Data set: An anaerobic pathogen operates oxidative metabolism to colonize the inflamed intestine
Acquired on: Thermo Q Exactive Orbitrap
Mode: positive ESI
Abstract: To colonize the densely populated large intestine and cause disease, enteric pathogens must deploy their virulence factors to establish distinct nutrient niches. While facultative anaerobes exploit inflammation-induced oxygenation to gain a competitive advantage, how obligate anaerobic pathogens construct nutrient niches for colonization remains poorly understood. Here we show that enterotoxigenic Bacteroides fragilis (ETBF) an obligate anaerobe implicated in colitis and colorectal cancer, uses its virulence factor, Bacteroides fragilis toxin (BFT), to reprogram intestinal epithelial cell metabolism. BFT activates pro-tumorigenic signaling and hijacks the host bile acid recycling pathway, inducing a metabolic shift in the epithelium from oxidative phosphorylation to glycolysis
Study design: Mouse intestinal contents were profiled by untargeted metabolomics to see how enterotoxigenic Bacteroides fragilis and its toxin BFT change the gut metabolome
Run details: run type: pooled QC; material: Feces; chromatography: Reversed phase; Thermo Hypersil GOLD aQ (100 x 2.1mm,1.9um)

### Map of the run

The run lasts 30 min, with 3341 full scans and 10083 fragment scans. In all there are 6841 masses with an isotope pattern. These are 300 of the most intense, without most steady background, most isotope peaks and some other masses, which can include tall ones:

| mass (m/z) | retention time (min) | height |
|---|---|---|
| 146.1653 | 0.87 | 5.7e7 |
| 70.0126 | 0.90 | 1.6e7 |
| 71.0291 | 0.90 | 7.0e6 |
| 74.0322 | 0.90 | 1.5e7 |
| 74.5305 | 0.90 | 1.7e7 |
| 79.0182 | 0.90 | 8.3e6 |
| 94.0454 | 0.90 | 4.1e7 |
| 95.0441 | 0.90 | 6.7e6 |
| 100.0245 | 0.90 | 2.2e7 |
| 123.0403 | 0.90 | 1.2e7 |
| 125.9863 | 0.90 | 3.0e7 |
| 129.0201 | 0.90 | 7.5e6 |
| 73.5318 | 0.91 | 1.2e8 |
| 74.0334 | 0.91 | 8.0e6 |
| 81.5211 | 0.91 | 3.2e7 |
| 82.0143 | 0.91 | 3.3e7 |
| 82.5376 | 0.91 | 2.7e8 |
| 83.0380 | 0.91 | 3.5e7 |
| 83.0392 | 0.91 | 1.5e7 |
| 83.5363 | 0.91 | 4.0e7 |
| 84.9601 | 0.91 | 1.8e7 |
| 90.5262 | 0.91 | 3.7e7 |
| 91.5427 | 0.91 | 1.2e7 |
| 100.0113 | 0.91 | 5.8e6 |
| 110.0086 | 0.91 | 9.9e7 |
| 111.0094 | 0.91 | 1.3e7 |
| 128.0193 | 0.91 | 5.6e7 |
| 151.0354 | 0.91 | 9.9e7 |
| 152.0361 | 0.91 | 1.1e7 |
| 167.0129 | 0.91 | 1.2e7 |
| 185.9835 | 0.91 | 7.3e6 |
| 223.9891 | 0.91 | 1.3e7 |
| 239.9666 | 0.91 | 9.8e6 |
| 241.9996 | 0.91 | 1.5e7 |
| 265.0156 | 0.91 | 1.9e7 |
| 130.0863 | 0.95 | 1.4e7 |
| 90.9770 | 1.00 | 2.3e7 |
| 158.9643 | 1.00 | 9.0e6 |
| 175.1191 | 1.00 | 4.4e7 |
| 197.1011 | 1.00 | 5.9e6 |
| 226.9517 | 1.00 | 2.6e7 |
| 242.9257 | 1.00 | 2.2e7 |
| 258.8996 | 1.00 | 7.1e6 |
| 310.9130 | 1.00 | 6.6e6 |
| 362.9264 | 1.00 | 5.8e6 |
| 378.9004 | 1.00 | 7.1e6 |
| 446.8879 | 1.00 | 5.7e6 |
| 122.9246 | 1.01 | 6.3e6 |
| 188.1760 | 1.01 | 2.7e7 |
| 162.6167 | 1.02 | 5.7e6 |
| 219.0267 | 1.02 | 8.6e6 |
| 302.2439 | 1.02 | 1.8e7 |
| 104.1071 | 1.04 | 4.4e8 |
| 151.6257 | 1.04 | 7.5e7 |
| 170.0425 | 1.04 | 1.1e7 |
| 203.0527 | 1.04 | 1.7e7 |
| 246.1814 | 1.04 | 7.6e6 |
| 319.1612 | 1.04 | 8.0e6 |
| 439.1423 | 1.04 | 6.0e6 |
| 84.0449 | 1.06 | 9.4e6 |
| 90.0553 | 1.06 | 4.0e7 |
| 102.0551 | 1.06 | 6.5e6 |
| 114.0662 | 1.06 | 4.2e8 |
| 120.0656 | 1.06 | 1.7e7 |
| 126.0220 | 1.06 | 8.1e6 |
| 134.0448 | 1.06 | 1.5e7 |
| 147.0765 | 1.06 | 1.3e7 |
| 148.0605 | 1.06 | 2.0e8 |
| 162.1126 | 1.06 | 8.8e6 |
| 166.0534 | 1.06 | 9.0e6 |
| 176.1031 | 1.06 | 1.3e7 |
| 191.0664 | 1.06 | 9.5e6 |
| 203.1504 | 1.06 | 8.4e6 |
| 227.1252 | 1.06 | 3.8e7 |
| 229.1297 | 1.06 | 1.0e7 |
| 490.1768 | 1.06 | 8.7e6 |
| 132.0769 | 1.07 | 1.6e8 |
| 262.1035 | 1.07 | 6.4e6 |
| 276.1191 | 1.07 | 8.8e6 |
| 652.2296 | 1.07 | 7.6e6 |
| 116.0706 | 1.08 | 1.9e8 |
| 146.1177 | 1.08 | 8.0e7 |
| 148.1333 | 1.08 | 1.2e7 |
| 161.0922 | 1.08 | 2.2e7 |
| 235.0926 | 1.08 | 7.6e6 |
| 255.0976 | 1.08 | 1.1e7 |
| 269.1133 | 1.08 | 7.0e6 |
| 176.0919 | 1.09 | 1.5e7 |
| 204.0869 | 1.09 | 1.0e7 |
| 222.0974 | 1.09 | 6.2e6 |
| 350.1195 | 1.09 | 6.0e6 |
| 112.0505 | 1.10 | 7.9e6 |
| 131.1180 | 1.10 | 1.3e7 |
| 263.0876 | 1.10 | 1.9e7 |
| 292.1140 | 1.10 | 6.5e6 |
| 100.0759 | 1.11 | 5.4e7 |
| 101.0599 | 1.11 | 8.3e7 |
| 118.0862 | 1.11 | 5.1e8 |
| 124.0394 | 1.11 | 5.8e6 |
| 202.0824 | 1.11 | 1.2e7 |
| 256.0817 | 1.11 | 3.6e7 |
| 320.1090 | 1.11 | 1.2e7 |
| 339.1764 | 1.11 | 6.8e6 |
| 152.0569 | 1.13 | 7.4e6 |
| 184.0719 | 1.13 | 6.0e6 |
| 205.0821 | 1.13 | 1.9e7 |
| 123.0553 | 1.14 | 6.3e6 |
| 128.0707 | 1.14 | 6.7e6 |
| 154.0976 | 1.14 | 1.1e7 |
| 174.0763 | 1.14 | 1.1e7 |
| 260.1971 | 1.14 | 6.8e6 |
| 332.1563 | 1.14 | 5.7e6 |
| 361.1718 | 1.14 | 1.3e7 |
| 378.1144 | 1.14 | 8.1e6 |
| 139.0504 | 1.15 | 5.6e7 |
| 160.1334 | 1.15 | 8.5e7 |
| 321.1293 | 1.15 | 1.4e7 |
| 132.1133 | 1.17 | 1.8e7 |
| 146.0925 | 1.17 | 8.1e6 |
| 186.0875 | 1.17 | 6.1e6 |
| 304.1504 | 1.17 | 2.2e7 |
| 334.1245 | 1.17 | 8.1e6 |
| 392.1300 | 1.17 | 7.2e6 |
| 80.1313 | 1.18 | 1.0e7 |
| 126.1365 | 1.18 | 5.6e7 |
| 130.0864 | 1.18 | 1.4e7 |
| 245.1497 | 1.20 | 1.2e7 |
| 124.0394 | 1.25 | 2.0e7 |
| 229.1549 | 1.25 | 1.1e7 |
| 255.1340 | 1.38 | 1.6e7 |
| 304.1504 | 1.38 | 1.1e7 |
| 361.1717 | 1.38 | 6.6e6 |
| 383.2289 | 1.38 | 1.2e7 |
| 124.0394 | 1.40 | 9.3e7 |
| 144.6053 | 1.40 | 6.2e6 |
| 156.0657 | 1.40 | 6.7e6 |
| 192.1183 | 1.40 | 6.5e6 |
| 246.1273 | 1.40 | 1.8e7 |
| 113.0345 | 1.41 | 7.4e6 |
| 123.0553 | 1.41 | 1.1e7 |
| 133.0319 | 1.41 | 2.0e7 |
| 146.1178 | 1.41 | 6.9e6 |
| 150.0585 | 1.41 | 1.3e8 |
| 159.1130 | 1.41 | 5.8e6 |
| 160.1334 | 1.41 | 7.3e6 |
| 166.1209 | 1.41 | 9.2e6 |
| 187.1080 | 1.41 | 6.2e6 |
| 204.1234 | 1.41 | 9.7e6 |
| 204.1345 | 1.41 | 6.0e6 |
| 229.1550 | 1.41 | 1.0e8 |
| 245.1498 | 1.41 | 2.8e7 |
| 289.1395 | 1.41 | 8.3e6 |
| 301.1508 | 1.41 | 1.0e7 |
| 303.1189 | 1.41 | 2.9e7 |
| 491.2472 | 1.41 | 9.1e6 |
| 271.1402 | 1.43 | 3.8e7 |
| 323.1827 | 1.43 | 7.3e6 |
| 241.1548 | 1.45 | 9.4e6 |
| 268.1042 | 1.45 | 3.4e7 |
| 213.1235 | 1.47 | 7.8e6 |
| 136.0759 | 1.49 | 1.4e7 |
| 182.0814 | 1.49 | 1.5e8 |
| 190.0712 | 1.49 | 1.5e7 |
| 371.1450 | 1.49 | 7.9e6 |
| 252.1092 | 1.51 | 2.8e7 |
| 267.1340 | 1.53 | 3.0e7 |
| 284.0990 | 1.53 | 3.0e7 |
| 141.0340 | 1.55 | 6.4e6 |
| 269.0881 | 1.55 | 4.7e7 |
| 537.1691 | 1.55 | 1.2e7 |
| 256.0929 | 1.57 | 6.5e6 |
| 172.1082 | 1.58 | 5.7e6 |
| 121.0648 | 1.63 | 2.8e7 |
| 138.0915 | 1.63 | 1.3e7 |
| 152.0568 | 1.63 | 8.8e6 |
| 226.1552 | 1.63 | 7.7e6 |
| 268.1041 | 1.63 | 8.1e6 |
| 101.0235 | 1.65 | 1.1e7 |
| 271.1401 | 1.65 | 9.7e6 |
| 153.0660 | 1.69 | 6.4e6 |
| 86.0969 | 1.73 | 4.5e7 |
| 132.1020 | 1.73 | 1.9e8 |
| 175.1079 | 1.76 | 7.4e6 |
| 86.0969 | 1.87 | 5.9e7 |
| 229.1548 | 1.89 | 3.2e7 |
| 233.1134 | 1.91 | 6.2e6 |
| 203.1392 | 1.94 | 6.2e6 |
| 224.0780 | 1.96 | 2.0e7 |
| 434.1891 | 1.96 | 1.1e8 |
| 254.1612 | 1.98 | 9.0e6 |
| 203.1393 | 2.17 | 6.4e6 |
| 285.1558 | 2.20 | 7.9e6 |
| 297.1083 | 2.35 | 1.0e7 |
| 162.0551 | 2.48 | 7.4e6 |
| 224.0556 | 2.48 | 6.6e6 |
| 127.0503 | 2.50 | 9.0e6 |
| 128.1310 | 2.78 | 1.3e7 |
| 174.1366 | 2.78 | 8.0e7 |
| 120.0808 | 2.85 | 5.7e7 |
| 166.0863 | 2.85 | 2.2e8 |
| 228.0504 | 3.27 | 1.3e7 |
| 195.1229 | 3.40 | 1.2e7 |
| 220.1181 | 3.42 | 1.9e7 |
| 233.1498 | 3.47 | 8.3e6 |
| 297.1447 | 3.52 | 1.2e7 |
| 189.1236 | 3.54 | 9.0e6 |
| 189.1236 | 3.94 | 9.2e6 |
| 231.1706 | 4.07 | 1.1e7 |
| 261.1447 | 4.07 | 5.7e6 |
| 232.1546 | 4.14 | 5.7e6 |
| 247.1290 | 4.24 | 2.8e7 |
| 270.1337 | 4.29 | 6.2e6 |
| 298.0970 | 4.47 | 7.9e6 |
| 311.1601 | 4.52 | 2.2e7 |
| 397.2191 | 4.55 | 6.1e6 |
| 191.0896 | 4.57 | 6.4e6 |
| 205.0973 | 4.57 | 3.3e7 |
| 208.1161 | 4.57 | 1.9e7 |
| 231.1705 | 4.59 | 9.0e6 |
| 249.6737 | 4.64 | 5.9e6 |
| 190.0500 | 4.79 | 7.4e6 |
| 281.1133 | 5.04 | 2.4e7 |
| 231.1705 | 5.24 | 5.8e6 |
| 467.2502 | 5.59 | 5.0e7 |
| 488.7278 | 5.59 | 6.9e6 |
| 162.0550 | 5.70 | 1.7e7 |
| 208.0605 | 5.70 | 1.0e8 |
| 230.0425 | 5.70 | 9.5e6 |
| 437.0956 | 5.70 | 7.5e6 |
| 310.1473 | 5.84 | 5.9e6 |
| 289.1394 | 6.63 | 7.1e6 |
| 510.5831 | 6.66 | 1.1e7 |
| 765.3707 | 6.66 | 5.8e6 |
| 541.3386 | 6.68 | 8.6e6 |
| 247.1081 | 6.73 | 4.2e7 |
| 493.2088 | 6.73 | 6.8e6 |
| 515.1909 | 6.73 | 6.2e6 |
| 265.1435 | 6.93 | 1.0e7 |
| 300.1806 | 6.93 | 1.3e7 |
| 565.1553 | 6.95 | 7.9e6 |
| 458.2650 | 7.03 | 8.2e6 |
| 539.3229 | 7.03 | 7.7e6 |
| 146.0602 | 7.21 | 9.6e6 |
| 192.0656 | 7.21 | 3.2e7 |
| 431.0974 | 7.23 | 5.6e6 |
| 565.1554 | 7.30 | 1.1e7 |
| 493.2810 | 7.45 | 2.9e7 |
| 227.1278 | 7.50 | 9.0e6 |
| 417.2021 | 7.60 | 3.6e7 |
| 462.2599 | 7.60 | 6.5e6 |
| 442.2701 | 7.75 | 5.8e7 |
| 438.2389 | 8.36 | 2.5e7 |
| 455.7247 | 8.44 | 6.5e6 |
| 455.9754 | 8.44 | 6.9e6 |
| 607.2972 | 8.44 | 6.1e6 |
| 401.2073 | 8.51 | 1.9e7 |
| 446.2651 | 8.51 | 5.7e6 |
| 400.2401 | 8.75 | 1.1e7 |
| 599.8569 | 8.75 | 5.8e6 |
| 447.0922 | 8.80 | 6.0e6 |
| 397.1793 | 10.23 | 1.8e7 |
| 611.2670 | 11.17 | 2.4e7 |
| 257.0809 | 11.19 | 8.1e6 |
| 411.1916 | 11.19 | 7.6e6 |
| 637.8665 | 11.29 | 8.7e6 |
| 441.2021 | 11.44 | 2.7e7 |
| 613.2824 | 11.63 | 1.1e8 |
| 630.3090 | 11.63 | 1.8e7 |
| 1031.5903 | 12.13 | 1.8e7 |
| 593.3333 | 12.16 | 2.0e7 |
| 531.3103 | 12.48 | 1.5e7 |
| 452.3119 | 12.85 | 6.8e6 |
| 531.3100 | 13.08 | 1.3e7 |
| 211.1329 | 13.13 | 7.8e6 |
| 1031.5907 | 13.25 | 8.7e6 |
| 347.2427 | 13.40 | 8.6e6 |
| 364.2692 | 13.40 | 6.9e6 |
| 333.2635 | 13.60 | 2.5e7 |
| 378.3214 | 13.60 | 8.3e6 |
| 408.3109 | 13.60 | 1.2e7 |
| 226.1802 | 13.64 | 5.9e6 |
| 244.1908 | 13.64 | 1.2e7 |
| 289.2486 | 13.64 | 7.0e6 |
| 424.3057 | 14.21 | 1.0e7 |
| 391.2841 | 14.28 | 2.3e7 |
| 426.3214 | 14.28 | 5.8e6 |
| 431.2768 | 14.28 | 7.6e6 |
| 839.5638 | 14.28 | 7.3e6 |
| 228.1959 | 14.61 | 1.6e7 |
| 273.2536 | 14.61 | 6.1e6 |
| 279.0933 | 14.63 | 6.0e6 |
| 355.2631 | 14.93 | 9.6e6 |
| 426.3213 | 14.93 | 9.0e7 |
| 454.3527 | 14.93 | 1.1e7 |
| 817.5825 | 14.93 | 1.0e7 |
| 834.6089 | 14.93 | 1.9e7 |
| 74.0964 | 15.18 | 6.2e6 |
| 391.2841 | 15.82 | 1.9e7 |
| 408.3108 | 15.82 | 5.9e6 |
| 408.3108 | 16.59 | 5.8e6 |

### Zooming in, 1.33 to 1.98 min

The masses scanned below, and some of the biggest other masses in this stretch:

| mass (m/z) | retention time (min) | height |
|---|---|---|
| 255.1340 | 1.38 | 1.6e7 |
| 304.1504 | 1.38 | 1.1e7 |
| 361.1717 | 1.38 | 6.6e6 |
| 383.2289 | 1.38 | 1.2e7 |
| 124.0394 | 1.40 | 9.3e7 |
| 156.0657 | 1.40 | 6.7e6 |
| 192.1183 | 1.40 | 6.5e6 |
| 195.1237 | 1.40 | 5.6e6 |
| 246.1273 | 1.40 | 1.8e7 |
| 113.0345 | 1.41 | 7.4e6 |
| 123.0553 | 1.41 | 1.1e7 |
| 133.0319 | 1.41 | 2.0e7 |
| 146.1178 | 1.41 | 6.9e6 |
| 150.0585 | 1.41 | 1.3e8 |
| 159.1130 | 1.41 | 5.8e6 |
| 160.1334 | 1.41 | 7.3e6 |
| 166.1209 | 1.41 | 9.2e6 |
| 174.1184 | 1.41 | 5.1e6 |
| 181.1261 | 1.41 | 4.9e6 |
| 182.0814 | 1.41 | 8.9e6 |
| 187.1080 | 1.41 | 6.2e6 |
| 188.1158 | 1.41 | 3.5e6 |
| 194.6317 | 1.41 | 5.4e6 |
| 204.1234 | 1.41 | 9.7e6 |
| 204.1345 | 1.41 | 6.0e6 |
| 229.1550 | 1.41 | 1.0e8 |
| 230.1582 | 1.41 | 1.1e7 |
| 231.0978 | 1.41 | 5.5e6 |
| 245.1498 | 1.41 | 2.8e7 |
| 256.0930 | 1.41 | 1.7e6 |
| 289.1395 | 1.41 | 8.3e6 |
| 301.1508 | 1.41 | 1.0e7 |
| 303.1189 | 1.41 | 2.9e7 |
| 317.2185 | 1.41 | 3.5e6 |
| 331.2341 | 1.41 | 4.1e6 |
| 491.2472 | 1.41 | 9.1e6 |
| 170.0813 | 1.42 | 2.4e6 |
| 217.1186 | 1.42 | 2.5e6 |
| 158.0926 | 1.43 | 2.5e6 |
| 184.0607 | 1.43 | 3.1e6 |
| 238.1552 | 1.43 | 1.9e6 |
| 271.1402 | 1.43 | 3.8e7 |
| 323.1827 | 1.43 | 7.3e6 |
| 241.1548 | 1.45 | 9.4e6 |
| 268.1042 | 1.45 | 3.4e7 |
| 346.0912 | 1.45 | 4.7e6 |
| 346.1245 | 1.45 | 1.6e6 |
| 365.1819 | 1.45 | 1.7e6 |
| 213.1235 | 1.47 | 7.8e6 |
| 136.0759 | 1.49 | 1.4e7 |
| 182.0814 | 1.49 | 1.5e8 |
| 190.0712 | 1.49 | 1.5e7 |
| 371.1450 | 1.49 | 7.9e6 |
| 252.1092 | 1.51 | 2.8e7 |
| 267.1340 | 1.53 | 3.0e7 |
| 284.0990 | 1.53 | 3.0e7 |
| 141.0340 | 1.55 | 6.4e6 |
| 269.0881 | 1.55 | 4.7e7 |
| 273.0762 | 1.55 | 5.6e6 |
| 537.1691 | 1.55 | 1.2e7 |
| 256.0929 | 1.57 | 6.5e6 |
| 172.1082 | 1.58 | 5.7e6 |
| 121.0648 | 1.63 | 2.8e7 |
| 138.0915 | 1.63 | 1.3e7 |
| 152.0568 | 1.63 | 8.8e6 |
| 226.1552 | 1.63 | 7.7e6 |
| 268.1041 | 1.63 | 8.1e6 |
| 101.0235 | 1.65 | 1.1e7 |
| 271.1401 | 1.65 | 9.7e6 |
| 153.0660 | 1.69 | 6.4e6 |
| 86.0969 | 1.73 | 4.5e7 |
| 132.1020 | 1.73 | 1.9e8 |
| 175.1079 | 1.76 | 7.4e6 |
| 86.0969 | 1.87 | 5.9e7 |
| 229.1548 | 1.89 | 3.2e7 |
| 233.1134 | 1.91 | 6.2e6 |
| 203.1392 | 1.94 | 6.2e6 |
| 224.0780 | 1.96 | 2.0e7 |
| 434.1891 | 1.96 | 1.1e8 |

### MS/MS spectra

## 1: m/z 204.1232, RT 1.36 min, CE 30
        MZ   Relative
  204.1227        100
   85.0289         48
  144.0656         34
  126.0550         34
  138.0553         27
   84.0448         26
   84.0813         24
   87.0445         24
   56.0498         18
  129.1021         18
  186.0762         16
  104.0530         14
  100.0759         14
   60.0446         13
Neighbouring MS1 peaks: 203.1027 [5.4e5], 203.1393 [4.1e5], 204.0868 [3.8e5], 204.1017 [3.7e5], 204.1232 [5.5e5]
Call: The ion is C9H18NO4+.
Assigned peaks:
  56.0498 = C3H6N+ loss of C6H12O4
  60.0446 = C2H6NO+ loss of C7H12O3
  84.0448 = C4H6NO+ loss of C5H12O3
  84.0813 = C5H10N+ loss of C4H8O4
  85.0289 = C4H5O2+ loss of C5H13NO2
  87.0445 = C4H7O2+ loss of C5H11NO2
  100.0759 = C5H10NO+ loss of C4H8O3
  126.0550 = C6H8NO2+
  138.0553 = C7H8NO2+
  144.0656 = C6H10NO3+ loss of C3H8O
  204.1227 = C9H18NO4+ precursor

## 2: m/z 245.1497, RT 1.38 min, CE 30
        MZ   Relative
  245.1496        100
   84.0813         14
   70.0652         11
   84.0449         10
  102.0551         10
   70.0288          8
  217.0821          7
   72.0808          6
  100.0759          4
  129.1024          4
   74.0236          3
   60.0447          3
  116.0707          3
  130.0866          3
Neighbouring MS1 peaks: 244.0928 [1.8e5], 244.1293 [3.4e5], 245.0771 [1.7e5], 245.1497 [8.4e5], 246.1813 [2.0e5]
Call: The ion is C11H21N2O4+. Likely class: Carboxylic acids and derivatives.
Assigned peaks:
  60.0447 = C2H6NO+ loss of C9H15NO3
  70.0288 = C3H4NO+ loss of C8H17NO3
  70.0652 = C4H8N+ loss of C7H13NO4
  72.0808 = C4H10N+ loss of C7H11NO4
  74.0236 = C2H4NO2+ loss of C9H17NO2
  84.0449 = C4H6NO+ loss of C7H15NO3
  84.0813 = C5H10N+ loss of C6H11NO4
  100.0759 = C5H10NO+ loss of C6H11NO3
  102.0551 = C4H8NO2+ loss of C7H13NO2
  116.0707 = C5H10NO2+ loss of C6H11NO2
  129.1024 = C6H13N2O+ loss of C5H8O3
  130.0866 = C6H12NO2+ loss of C5H9NO2
  245.1496 = C11H21N2O4+ precursor

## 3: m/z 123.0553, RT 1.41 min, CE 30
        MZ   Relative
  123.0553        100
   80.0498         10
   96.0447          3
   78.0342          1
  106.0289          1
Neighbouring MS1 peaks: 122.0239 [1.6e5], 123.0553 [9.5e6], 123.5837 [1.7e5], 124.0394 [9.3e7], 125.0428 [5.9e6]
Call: Likely Nicotinamide, NC(=O)c1cccnc1 (C6H6N2O, [M+H]+). Likely class: Pyridines and derivatives.
Structure candidates for C6H6N2O [M+H]+, most likely first:
  Nicotinamide, NC(=O)c1cccnc1: 0.90
  something else: 0.10
Assigned peaks:
  78.0342 = C5H4N+ loss of CH3NO
  80.0498 = C5H6N+ loss of HNCO
  96.0447 = C5H6NO+ loss of HCN
  106.0289 = C6H4NO+ loss of NH3
  123.0553 = C6H7N2O+ precursor

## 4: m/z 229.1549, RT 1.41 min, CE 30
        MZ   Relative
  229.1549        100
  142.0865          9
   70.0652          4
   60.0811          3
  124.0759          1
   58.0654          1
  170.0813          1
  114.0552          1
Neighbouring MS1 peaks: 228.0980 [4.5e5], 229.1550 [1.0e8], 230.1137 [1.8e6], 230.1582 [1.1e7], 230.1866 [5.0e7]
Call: Likely Tmap, CC(C(=O)N1CCCC1C(=O)[O-])[N+](C)(C)C (C11H21N2O3, [M]+). Likely class: Carboxylic acids and derivatives.
Structure candidates for C11H20N2O3 [M]+, most likely first:
  Tmap, CC(C(=O)N1CCCC1C(=O)[O-])[N+](C)(C)C: 0.71
  something else: 0.29
Assigned peaks:
  58.0654 = C3H8N+ loss of C8H13NO3
  60.0811 = C3H10N+ protonated trimethylamine
  70.0652 = C4H8N+ pyrrolinium (proline/pyrrolidine immonium)
  114.0552 = C5H8NO2+ loss of C6H13NO
  124.0759 = C7H10NO+ loss of C4H11NO2
  142.0865 = C7H12NO2+ loss of C4H9NO
  170.0813 = C8H12NO3+ loss of C3H9N
  229.1549 = C11H21N2O3+ precursor

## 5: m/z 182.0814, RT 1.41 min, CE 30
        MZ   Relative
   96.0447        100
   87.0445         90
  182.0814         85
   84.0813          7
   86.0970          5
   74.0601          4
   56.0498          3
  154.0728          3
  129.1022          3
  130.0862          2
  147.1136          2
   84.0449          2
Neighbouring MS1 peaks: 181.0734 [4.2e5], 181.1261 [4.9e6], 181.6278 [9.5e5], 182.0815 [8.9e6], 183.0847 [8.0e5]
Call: The ion is C9H12NO3+.
Structure candidates for C9H11NO3 [M+H]+, most likely first:
  4-(4-oxo-1-pyridinyl)butanoic acid, O=C(O)CCCn1ccc(=O)cc1: 0.37
  O=C([O-])CCC[n+]1cccc(O)c1 (in silico): 0.03
  something else: 0.60
Assigned peaks:
  74.0601 = C3H8NO+ loss of C6H4O2
  84.0813 = C5H10N+ loss of C4H2O3
  87.0445 = C4H7O2+ loss of C5H5NO
  96.0447 = C5H6NO+ loss of C4H6O2
  182.0814 = C9H12NO3+ precursor

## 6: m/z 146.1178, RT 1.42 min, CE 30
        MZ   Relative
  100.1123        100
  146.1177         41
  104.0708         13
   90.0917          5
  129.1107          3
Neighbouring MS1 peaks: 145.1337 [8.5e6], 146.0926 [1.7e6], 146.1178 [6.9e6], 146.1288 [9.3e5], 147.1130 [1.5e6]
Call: The ion is C7H16NO2+. Likely class: Carboxylic acids and derivatives.
Assigned peaks:
  90.0917 = C4H12NO+ loss of C3H4O
  100.1123 = C6H14N+ loss of CH2O2
  104.0708 = C4H10NO2+ loss of C3H6
  146.1177 = C7H16NO2+ precursor

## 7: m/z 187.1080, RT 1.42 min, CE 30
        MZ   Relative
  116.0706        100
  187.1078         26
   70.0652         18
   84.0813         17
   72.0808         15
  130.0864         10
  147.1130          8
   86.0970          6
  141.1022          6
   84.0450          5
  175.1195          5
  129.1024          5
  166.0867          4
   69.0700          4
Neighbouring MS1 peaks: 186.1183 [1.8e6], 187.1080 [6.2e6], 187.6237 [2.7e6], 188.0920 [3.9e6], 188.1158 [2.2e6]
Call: [M+H]+ of C8H14N2O3; probably Alanyl-proline, CC(N)C(=O)N1CCCC1C(=O)O or a near isomer. Likely class: Carboxylic acids and derivatives.
Assigned peaks:
  70.0652 = C4H8N+ loss of C4H7NO3
  72.0808 = C4H10N+ loss of C4H5NO3
  84.0450 = C4H6NO+ loss of C4H9NO2
  84.0813 = C5H10N+ loss of C3H5NO3
  86.0970 = C5H12N+ loss of C3H3NO3
  116.0706 = C5H10NO2+ loss of C3H5NO
  129.1024 = C6H13N2O+ loss of C2H2O2
  130.0864 = C6H12NO2+ loss of C2H3NO
  141.1022 = C7H13N2O+ loss of CH2O2
  187.1078 = C8H15N2O3+ precursor

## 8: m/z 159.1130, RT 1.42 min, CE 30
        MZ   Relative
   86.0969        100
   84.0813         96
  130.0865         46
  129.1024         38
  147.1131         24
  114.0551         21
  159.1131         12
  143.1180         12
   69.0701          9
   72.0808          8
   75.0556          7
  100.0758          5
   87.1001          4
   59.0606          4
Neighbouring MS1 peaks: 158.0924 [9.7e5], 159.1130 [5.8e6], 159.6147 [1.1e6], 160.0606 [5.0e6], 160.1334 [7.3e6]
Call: Likely multiply charged ion. Another ion of the same compound would help confirm this.

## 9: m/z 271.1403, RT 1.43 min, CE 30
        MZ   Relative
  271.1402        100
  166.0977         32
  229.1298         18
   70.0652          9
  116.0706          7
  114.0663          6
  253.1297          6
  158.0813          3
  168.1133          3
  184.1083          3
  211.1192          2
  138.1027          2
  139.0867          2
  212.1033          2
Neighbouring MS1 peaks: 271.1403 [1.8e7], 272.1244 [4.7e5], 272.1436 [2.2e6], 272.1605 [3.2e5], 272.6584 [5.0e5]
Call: The ion is C11H19N4O4+. Likely class: Carboxylic acids and derivatives.
Assigned peaks:
  70.0652 = C4H8N+
  114.0663 = C4H8N3O+ loss of C7H11NO3
  116.0706 = C5H10NO2+ loss of C6H9N3O2
  138.1027 = C7H12N3+ loss of C4H7NO4
  139.0867 = C7H11N2O+ loss of C4H8N2O3
  158.0813 = C7H12NO3+ loss of C4H7N3O
  166.0977 = C8H12N3O+ loss of C3H7NO3
  168.1133 = C8H14N3O+ loss of C3H5NO3
  184.1083 = C8H14N3O2+ loss of C3H5NO2
  211.1192 = C9H15N4O2+ loss of C2H4O2
  212.1033 = C9H14N3O3+ loss of C2H5NO
  229.1298 = C9H17N4O3+ loss of C2H2O
  253.1297 = C11H17N4O3+ loss of H2O
  271.1402 = C11H19N4O4+ precursor

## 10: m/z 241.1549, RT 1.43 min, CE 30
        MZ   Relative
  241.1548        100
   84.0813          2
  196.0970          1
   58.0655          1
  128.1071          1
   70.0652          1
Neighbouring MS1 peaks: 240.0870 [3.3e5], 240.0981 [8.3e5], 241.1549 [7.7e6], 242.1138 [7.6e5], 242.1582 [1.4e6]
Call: The ion is C12H21N2O3+. Likely class: Carboxylic acids and derivatives.
Assigned peaks:
  58.0655 = C3H8N+ loss of C9H13NO3
  70.0652 = C4H8N+ loss of C8H13NO3
  84.0813 = C5H10N+ loss of C7H11NO3
  128.1071 = C7H14NO+ loss of C5H7NO2
  196.0970 = C10H14NO3+ loss of C2H7N
  241.1548 = C12H21N2O3+ precursor

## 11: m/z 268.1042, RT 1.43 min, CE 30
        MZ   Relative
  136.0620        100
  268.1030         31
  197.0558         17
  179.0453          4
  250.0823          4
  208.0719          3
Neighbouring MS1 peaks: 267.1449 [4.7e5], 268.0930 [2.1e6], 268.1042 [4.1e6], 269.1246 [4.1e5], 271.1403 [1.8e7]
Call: The ion is C10H14N5O4+.
Structure candidates for C10H13N5O4 [M+H]+, most likely first:
  2-(hydroxymethyl)-5-(2-imino-1H-purin-9-yl)oxolane-3,4-diol, N=c1nc2c(c[nH]1)ncn2C1OC(CO)C(O)C1O: 0.14
  2-(6-aminopurin-9-yl)-5-methoxyoxolane-3,4-diol, COC1OC(n2cnc3c(N)ncnc32)C(O)C1O: 0.08
  Adenosine, Nc1ncnc2c1ncn2C1OC(CO)C(O)C1O: 0.07
  something else: 0.71
Assigned peaks:
  136.0620 = C5H6N5+ loss of C5H8O4
  197.0558 = C8H9N2O4+ loss of C2H5N3
  268.1030 = C10H14N5O4+ precursor

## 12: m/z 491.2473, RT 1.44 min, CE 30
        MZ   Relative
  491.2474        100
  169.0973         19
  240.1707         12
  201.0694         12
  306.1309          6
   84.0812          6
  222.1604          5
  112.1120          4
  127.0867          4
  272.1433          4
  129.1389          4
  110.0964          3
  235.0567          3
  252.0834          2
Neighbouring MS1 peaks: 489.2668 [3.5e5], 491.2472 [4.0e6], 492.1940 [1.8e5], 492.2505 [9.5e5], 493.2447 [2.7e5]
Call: Formula candidates: C28H35N4O2S+ 0.13; C20H31N10O5+ 0.09; C22H36N4NaO7+ 0.08. Low-mass fragments fit 169.0973 C8H13N2O2+, 129.1389 C7H17N2+, 127.0867 C6H11N2O+, 112.1120 C7H14N+, 110.0964 C7H12N+, 84.0812 C5H10N+. Often a marker: 84.0812 (lysine or pipecolate immonium); isomers are possible.

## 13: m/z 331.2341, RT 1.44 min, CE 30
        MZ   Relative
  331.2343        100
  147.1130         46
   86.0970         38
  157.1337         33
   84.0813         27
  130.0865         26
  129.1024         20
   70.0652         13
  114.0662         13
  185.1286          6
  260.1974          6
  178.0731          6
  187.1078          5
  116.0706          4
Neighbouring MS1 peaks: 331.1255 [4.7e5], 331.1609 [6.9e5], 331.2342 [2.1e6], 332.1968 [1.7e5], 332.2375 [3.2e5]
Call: Tentatively alanylisoleucyllysine, CCC(C)C(NC(=O)C(C)N)C(=O)NC(CCCCN)C(=O)O or a related isomer (C15H30N4O4, [M+H]+). Likely class: Polypeptides.
Structure candidates for C15H30N4O4 [M+H]+, most likely first:
  alanylisoleucyllysine, CCC(C)C(NC(=O)C(C)N)C(=O)NC(CCCCN)C(=O)O: 0.08
  alanylleucyllysine, CC(C)CC(NC(=O)C(C)N)C(=O)NC(CCCCN)C(=O)O: 0.06
  something else: 0.86
Assigned peaks:
  70.0652 = C4H8N+
  84.0813 = C5H10N+
  86.0970 = C5H12N+
  114.0662 = C4H8N3O+
  129.1024 = C6H13N2O+
  130.0865 = C6H12NO2+
  147.1130 = C6H15N2O2+ loss of C9H16N2O2
  157.1337 = C8H17N2O+ loss of C7H14N2O3
  178.0731 = C9H10N2O2+•
  185.1286 = C9H17N2O2+ loss of C6H14N2O2
  187.1078 = C8H15N2O3+ loss of C7H16N2O
  260.1974 = C12H26N3O3+ loss of C3H5NO
  331.2343 = C15H31N4O4+ precursor

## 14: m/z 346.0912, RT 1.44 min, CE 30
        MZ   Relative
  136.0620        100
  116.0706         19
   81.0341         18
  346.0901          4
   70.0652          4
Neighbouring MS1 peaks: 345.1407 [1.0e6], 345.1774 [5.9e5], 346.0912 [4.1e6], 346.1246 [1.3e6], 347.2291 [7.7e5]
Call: Tentatively COP(=O)(O)OCC1OC(n2cnc3c(N)ncnc32)CC1O or a related isomer (C11H16N5O6P, [M+H]+). Likely class: Purine nucleotides.
Structure candidates for C11H16N5O6P [M+H]+, most likely first:
  COP(=O)(O)OCC1OC(n2cnc3c(N)ncnc32)CC1O: 0.13
  COC1CC(n2cnc3c(N)ncnc32)OC1COP(=O)(O)O: 0.13
  something else: 0.74
Assigned peaks:
  81.0341 = C5H5O+
  116.0706 = C5H10NO2+
  136.0620 = C5H6N5+
  346.0901 = C11H17N5O6P+ precursor

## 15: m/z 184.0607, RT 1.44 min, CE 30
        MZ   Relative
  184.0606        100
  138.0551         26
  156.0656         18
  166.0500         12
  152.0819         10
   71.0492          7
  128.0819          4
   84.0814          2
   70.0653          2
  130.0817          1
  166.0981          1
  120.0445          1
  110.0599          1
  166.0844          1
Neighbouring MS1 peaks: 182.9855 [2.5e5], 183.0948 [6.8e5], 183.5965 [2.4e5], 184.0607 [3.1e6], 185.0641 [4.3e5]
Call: Likely formula C8H9NO4 ([M+H]+, ion C8H10NO4+).
Assigned peaks:
  70.0653 = C4H8N+ loss of C4H2O4
  71.0492 = C4H7O+ loss of C4H3NO3
  84.0814 = C5H10N+ loss of C3O4
  138.0551 = C7H8NO2+ loss of CH2O2
  156.0656 = C7H10NO3+ loss of CO
  166.0500 = C8H8NO3+ loss of H2O
  184.0606 = C8H10NO4+ precursor

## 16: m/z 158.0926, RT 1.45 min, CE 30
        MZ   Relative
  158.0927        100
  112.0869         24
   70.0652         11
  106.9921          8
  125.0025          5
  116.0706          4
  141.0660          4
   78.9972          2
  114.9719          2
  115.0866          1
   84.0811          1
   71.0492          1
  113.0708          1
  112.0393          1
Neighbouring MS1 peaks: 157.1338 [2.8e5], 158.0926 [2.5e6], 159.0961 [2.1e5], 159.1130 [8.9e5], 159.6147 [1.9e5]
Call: Likely formula C6H11N3O2 ([M+H]+, ion C6H12N3O2+). Likely class: Carboxylic acids and derivatives.
Structure candidates for C6H11N3O2 [M+H]+, most likely first:
  NC1=NCCCC(C(=O)O)N1: 0.24
  something else: 0.76
Assigned peaks:
  70.0652 = C4H8N+ loss of C2H4N2O2
  71.0492 = C4H7O+ loss of C2H5N3O
  84.0811 = C5H10N+ loss of CH2N2O2
  112.0869 = C5H10N3+ loss of CH2O2
  113.0708 = C5H9N2O+ loss of CH3NO
  115.0866 = C5H11N2O+ loss of HNCO
  116.0706 = C5H10NO2+ loss of CH2N2
  141.0660 = C6H9N2O2+ loss of NH3
  158.0927 = C6H12N3O2+ precursor

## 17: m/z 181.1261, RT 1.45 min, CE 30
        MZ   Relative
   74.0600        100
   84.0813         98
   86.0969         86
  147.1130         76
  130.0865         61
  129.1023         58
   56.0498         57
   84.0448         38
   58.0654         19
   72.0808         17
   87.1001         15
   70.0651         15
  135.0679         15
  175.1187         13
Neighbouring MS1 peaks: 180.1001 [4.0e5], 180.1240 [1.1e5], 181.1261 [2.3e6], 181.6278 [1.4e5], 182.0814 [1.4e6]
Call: Likely multiply charged ion. Another ion of the same compound would help confirm this.

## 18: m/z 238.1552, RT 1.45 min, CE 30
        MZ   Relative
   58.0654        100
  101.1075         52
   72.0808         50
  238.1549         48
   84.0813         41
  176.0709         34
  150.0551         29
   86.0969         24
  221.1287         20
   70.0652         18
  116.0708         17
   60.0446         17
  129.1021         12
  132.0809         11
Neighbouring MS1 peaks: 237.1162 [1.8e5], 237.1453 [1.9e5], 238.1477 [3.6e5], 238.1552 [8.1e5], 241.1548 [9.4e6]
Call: The ion is C12H20N3O2+.
Assigned peaks:
  58.0654 = C3H8N+ loss of C9H12N2O2
  60.0446 = C2H6NO+ loss of C10H14N2O
  70.0652 = C4H8N+ loss of C8H12N2O2
  72.0808 = C4H10N+ loss of C8H10N2O2
  84.0813 = C5H10N+ loss of C7H10N2O2
  86.0969 = C5H12N+ loss of C7H8N2O2
  101.1075 = C5H13N2+ loss of C7H7NO2
  116.0708 = C5H10NO2+ loss of C7H10N2
  129.1021 = C6H13N2O+ loss of C6H7NO
  132.0809 = C9H10N+ loss of C3H10N2O2
  150.0551 = C8H8NO2+ loss of C4H12N2
  221.1287 = C12H17N2O2+ loss of NH3
  238.1549 = C12H20N3O2+ precursor

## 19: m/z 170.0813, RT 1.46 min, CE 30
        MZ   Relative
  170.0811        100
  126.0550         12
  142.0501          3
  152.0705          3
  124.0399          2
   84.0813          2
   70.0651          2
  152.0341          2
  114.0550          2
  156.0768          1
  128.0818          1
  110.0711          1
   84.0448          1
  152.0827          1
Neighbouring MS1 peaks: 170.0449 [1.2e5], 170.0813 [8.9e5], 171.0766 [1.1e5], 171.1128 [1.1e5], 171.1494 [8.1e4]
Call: The ion is C8H12NO3+.
Assigned peaks:
  70.0651 = C4H8N+ loss of C4H4O3
  84.0448 = C4H6NO+ loss of C4H6O2
  84.0813 = C5H10N+ loss of C3H2O3
  114.0550 = C5H8NO2+ loss of C3H4O
  124.0399 = C6H6NO2+ loss of C2H6O
  126.0550 = C6H8NO2+ loss of C2H4O
  142.0501 = C6H8NO3+ loss of C2H4
  152.0705 = C8H10NO2+ loss of H2O
  170.0811 = C8H12NO3+ precursor

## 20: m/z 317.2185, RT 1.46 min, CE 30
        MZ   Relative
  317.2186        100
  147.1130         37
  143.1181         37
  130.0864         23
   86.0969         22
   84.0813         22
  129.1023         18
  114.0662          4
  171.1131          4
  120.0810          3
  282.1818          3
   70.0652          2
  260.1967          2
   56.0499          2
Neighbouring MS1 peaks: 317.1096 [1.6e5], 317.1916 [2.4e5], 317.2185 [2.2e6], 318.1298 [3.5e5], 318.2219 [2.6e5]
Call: Likely formula C14H28N4O4 ([M+H]+, ion C14H29N4O4+). Likely class: Polypeptides.
Structure candidates for C14H28N4O4 [M+H]+, most likely first:
  leucylglycyllysine, CC(C)CC(N)C(=O)NCC(=O)NC(CCCCN)C(=O)O: 0.09
  isoleucylglycyllysine, CCC(C)C(N)C(=O)NCC(=O)NC(CCCCN)C(=O)O: 0.07
  glycylisoleucyllysine, CCC(C)C(NC(=O)CN)C(=O)NC(CCCCN)C(=O)O: 0.04
  something else: 0.80
Assigned peaks:
  56.0499 = C3H6N+
  70.0652 = C4H8N+
  84.0813 = C5H10N+
  86.0969 = C5H12N+
  114.0662 = C4H8N3O+
  120.0810 = C8H10N+
  129.1023 = C6H13N2O+ loss of C8H16N2O3
  130.0864 = C6H12NO2+ loss of C8H17N3O2
  143.1181 = C7H15N2O+ loss of C7H14N2O3
  147.1130 = C6H15N2O2+ loss of C8H14N2O2
  171.1131 = C8H15N2O2+ loss of C6H14N2O2
  260.1967 = C12H26N3O3+ loss of C2H3NO
  282.1818 = C14H24N3O3+ loss of H2O + NH3
  317.2186 = C14H29N4O4+ precursor

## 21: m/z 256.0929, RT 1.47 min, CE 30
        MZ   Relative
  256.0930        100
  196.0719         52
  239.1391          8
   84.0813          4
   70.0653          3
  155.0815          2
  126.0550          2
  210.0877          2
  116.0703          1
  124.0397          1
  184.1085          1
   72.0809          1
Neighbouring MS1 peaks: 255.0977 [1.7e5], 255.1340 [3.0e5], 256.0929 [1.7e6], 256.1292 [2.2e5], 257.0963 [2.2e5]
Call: The ion is C10H14N3O5+.
Assigned peaks:
  70.0653 = C4H8N+ loss of C6H6N2O5
  84.0813 = C5H10N+ loss of C5H4N2O5
  196.0719 = C8H10N3O3+ loss of C2H4O2
  256.0930 = C10H14N3O5+ precursor

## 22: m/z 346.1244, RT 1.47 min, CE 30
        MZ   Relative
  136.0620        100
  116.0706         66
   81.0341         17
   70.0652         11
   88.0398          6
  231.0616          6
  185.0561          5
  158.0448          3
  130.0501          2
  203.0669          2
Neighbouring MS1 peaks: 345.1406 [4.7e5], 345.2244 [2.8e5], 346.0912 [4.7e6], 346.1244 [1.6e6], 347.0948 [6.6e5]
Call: Low-mass fragments fit 136.0620 C5H6N5+, 116.0706 C5H10NO2+, 88.0398 C3H6NO2+, 81.0341 C5H5O+, 70.0652 C4H8N+. Often a marker: 136.0620 (protonated adenine); isomers are possible. The spectrum may be mixed.

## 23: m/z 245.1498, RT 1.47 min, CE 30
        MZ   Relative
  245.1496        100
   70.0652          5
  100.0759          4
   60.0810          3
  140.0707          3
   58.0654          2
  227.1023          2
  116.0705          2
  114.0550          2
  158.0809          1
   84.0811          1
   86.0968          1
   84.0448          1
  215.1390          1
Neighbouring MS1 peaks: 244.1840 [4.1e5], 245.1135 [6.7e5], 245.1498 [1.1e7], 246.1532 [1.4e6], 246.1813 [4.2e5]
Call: The ion is C11H21N2O4+. Likely class: Carboxylic acids and derivatives.
Assigned peaks:
  58.0654 = C3H8N+ loss of C8H13NO4
  60.0810 = C3H10N+ loss of C8H11NO4
  70.0652 = C4H8N+ loss of C7H13NO4
  84.0448 = C4H6NO+ loss of C7H15NO3
  84.0811 = C5H10N+ loss of C6H11NO4
  86.0968 = C5H12N+ loss of C6H9NO4
  100.0759 = C5H10NO+ loss of C6H11NO3
  114.0550 = C5H8NO2+ loss of C6H13NO2
  116.0705 = C5H10NO2+ loss of C6H11NO2
  140.0707 = C7H10NO2+ loss of C4H11NO2
  158.0809 = C7H12NO3+ loss of C4H9NO
  215.1390 = C10H19N2O3+ loss of CH2O
  245.1496 = C11H21N2O4+ precursor

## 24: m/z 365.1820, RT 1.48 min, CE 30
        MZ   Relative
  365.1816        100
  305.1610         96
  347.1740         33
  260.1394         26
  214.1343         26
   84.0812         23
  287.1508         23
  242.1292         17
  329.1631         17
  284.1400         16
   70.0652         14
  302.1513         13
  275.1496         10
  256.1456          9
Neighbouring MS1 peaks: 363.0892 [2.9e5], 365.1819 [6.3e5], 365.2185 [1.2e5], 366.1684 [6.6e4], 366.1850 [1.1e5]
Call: Likely formula C17H24N4O5 ([M+H]+, ion C17H25N4O5+).
Assigned peaks:
  70.0652 = C4H8N+
  84.0812 = C5H10N+
  214.1343 = C13H16N3+ loss of C4H9NO5
  242.1292 = C14H16N3O+ loss of C3H9NO4
  256.1456 = C15H18N3O+ loss of C2H7NO4
  260.1394 = C14H18N3O2+ loss of C3H7NO3
  275.1496 = C14H19N4O2+ loss of C3H6O3
  284.1400 = C16H18N3O2+
  287.1508 = C15H19N4O2+ loss of C2H6O3
  305.1610 = C15H21N4O3+ loss of C2H4O2
  365.1816 = C17H25N4O5+ precursor

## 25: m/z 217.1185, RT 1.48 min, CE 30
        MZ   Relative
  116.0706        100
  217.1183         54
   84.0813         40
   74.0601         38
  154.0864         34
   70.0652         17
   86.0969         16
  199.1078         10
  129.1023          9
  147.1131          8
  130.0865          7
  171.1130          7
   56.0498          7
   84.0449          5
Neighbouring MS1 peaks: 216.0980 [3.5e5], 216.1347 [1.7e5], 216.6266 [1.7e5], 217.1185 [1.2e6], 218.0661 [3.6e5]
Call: Likely formula C9H16N2O4 ([M+H]+, ion C9H17N2O4+). Likely class: Carboxylic acids and derivatives.
Assigned peaks:
  56.0498 = C3H6N+ loss of C6H11NO4
  70.0652 = C4H8N+ loss of C5H9NO4
  74.0601 = C3H8NO+ loss of C6H9NO3
  84.0449 = C4H6NO+ loss of C5H11NO3
  84.0813 = C5H10N+ loss of C4H7NO4
  86.0969 = C5H12N+ loss of C4H5NO4
  116.0706 = C5H10NO2+ loss of C4H7NO2
  129.1023 = C6H13N2O+ loss of C3H4O3
  130.0865 = C6H12NO2+ loss of C3H5NO2
  147.1131 = C6H15N2O2+ loss of C3H2O2
  154.0864 = C8H12NO2+ loss of CH5NO2
  171.1130 = C8H15N2O2+ loss of CH2O2
  199.1078 = C9H15N2O3+ loss of H2O
  217.1183 = C9H17N2O4+ precursor

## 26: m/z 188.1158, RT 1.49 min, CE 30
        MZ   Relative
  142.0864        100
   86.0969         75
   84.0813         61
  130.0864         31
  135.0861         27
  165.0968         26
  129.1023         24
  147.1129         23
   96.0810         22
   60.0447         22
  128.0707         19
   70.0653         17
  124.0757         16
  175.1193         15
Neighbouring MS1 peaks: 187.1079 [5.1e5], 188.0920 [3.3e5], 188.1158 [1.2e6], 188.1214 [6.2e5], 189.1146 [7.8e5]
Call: Low-mass fragments fit 147.1129 C6H15N2O2+, 142.0864 C7H12NO2+, 130.0864 C6H12NO2+, 129.1023 C6H13N2O+, 128.0707 C6H10NO2+, 96.0810 C6H10N+, 86.0969 C5H12N+, 84.0813 C5H10N+, 70.0653 C4H8N+. Often a marker: 86.0969 (leucine or isoleucine immonium), 84.0813 (lysine or pipecolate immonium), 70.0653 (proline immonium); isomers are possible. The spectrum may be mixed.

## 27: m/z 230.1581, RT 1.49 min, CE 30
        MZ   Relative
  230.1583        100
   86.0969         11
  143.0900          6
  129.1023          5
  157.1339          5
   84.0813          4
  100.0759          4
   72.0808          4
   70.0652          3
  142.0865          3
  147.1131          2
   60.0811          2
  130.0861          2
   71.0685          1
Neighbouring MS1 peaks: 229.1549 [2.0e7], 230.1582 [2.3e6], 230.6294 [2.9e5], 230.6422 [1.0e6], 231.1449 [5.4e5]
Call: Tentatively Tmap, CC(C(=O)N1CCCC1C(=O)[O-])[N+](C)(C)C (C11H21N2O3, [M]+). Likely class: Carboxylic acids and derivatives. What was isolated is the M+1 isotope of that ion.

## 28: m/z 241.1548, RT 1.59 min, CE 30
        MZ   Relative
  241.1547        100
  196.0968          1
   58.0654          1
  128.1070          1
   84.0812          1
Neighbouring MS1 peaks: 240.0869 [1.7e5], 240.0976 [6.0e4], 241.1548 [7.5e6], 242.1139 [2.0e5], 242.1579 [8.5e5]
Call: The ion is C12H21N2O3+.
Assigned peaks:
  58.0654 = C3H8N+ loss of C9H13NO3
  84.0812 = C5H10N+ loss of C7H11NO3
  128.1070 = C7H14NO+ loss of C5H7NO2
  196.0968 = C10H14NO3+ loss of C2H7N
  241.1547 = C12H21N2O3+ precursor

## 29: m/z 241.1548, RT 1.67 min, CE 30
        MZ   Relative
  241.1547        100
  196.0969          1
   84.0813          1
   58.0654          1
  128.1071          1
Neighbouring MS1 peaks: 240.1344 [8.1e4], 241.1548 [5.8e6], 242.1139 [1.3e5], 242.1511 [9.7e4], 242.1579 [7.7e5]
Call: The ion is C12H21N2O3+.
Assigned peaks:
  58.0654 = C3H8N+ loss of C9H13NO3
  84.0813 = C5H10N+ loss of C7H11NO3
  128.1071 = C7H14NO+ loss of C5H7NO2
  196.0969 = C10H14NO3+ loss of C2H7N
  241.1547 = C12H21N2O3+ precursor

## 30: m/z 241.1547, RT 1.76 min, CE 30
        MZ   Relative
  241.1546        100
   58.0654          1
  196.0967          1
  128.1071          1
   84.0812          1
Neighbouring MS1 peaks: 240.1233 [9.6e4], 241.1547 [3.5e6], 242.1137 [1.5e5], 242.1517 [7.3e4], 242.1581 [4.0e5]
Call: The ion is C12H21N2O3+. Likely class: Carboxylic acids and derivatives.
Assigned peaks:
  58.0654 = C3H8N+ loss of C9H13NO3
  84.0812 = C5H10N+ loss of C7H11NO3
  128.1071 = C7H14NO+ loss of C5H7NO2
  196.0967 = C10H14NO3+ loss of C2H7N
  241.1546 = C12H21N2O3+ precursor

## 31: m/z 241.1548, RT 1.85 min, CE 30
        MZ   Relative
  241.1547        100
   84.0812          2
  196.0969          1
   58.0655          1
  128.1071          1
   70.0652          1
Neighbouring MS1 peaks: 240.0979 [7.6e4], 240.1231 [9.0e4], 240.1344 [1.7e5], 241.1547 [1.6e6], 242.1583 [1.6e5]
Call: The ion is C12H21N2O3+. Likely class: Carboxylic acids and derivatives.
Assigned peaks:
  58.0655 = C3H8N+ loss of C9H13NO3
  70.0652 = C4H8N+ loss of C8H13NO3
  84.0812 = C5H10N+ loss of C7H11NO3
  128.1071 = C7H14NO+ loss of C5H7NO2
  196.0969 = C10H14NO3+ loss of C2H7N
  241.1547 = C12H21N2O3+ precursor

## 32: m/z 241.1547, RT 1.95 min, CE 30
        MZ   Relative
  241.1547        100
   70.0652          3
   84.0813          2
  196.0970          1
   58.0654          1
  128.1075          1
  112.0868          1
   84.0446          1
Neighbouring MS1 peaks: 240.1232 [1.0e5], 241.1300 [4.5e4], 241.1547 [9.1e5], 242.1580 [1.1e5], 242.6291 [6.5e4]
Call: The ion is C12H21N2O3+. Likely class: Carboxylic acids and derivatives.
Assigned peaks:
  58.0654 = C3H8N+ loss of C9H13NO3
  70.0652 = C4H8N+ loss of C8H13NO3
  84.0446 = C4H6NO+ loss of C8H15NO2
  84.0813 = C5H10N+ loss of C7H11NO3
  128.1075 = C7H14NO+ loss of C5H7NO2
  196.0970 = C10H14NO3+ loss of C2H7N
  241.1547 = C12H21N2O3+ precursor

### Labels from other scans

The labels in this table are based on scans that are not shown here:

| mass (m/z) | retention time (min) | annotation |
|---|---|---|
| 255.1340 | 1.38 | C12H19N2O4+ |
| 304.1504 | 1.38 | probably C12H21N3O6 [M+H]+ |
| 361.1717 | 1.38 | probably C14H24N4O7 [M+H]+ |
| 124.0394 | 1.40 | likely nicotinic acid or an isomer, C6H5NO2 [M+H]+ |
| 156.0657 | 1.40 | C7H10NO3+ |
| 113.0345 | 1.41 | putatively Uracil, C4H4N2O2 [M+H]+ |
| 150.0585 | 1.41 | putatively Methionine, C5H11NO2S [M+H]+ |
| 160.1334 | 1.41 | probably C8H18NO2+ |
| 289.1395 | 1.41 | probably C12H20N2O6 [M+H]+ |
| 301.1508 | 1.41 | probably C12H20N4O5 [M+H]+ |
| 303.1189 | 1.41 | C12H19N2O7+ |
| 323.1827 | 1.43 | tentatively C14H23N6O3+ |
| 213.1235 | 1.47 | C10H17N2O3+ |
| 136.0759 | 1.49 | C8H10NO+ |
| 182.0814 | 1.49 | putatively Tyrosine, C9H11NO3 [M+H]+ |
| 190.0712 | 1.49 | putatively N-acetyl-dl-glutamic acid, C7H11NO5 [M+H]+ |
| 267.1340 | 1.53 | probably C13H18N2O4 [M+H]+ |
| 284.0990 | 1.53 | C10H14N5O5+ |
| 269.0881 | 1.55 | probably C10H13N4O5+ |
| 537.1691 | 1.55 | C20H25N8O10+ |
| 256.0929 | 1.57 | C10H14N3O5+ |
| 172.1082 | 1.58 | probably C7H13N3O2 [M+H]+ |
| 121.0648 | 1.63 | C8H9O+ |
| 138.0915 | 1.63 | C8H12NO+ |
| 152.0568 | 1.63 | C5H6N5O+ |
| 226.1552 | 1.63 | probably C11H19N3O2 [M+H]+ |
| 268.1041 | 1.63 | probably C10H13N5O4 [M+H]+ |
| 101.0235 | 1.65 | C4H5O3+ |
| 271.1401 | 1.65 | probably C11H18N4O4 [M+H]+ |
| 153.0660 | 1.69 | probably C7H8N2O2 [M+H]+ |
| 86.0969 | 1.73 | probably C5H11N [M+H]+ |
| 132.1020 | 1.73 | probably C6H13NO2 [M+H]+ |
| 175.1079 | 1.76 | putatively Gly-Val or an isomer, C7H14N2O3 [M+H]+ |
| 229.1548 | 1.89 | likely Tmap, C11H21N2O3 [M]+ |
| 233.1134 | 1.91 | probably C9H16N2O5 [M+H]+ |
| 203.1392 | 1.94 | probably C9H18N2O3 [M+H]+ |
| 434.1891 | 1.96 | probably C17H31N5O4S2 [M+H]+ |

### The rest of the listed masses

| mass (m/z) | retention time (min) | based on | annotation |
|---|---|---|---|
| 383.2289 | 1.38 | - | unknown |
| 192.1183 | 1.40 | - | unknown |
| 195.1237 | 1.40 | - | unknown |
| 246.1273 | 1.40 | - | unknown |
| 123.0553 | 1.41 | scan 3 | likely Nicotinamide, C6H6N2O [M+H]+ |
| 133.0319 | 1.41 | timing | probably [M+H-NH3]+ of the molecule that gives 150.0585 (putatively Methionine) |
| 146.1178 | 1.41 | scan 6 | C7H16NO2+ |
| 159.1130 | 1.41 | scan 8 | probably a multiply charged ion |
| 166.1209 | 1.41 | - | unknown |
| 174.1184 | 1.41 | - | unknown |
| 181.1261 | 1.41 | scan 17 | probably a multiply charged ion |
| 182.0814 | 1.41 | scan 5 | C9H12NO3+ |
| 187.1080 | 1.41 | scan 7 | likely Alanyl-proline or an isomer, C8H14N2O3 [M+H]+ |
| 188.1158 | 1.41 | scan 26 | unknown |
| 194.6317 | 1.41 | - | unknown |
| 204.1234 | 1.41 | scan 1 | C9H18NO4+ |
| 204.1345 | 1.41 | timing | probably [M+NH4]+ of the molecule that gives 187.1080 (likely Alanyl-proline or an isomer) |
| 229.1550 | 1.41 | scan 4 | likely Tmap, C11H21N2O3 [M]+ |
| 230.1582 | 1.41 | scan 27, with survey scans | probably an isotope peak of 229.1550 |
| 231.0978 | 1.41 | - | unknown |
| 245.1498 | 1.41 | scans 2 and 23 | C11H21N2O4+ |
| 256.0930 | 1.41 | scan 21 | C10H14N3O5+ |
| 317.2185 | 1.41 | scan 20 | probably C14H28N4O4 [M+H]+ |
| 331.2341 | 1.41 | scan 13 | tentatively alanylisoleucyllysine or an isomer, C15H30N4O4 [M+H]+ |
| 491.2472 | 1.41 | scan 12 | unknown |
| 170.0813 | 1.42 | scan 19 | C8H12NO3+ |
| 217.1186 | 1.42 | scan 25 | probably C9H16N2O4 [M+H]+ |
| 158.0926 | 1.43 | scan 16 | probably C6H11N3O2 [M+H]+ |
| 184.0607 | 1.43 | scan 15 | probably C8H9NO4 [M+H]+ |
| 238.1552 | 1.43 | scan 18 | C12H20N3O2+ |
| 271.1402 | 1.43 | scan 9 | C11H19N4O4+ |
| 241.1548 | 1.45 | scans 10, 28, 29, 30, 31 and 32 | C12H21N2O3+ |
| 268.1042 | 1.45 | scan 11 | C10H14N5O4+ |
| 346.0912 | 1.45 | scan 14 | tentatively COP(=O)(O)OCC1OC(n2cnc3c(N)ncnc32)CC1O or an isomer, C11H16N5O6P [M+H]+ |
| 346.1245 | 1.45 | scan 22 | unknown |
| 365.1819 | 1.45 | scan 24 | probably C17H24N4O5 [M+H]+ |
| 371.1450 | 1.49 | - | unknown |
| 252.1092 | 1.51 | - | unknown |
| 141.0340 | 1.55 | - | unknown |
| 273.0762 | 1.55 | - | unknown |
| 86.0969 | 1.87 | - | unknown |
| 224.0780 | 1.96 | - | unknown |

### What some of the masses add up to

- At 1.41 min, 2 masses probably come from one molecule, likely Alanyl-proline or an isomer (C8H14N2O3): 187.1080 [M+H]+ and 204.1345 [M+NH4]+.
- At 1.41 min, 2 masses probably come from one molecule, putatively Methionine (C5H11NO2S): 150.0585 [M+H]+ and 133.0319 [M+H-NH3]+.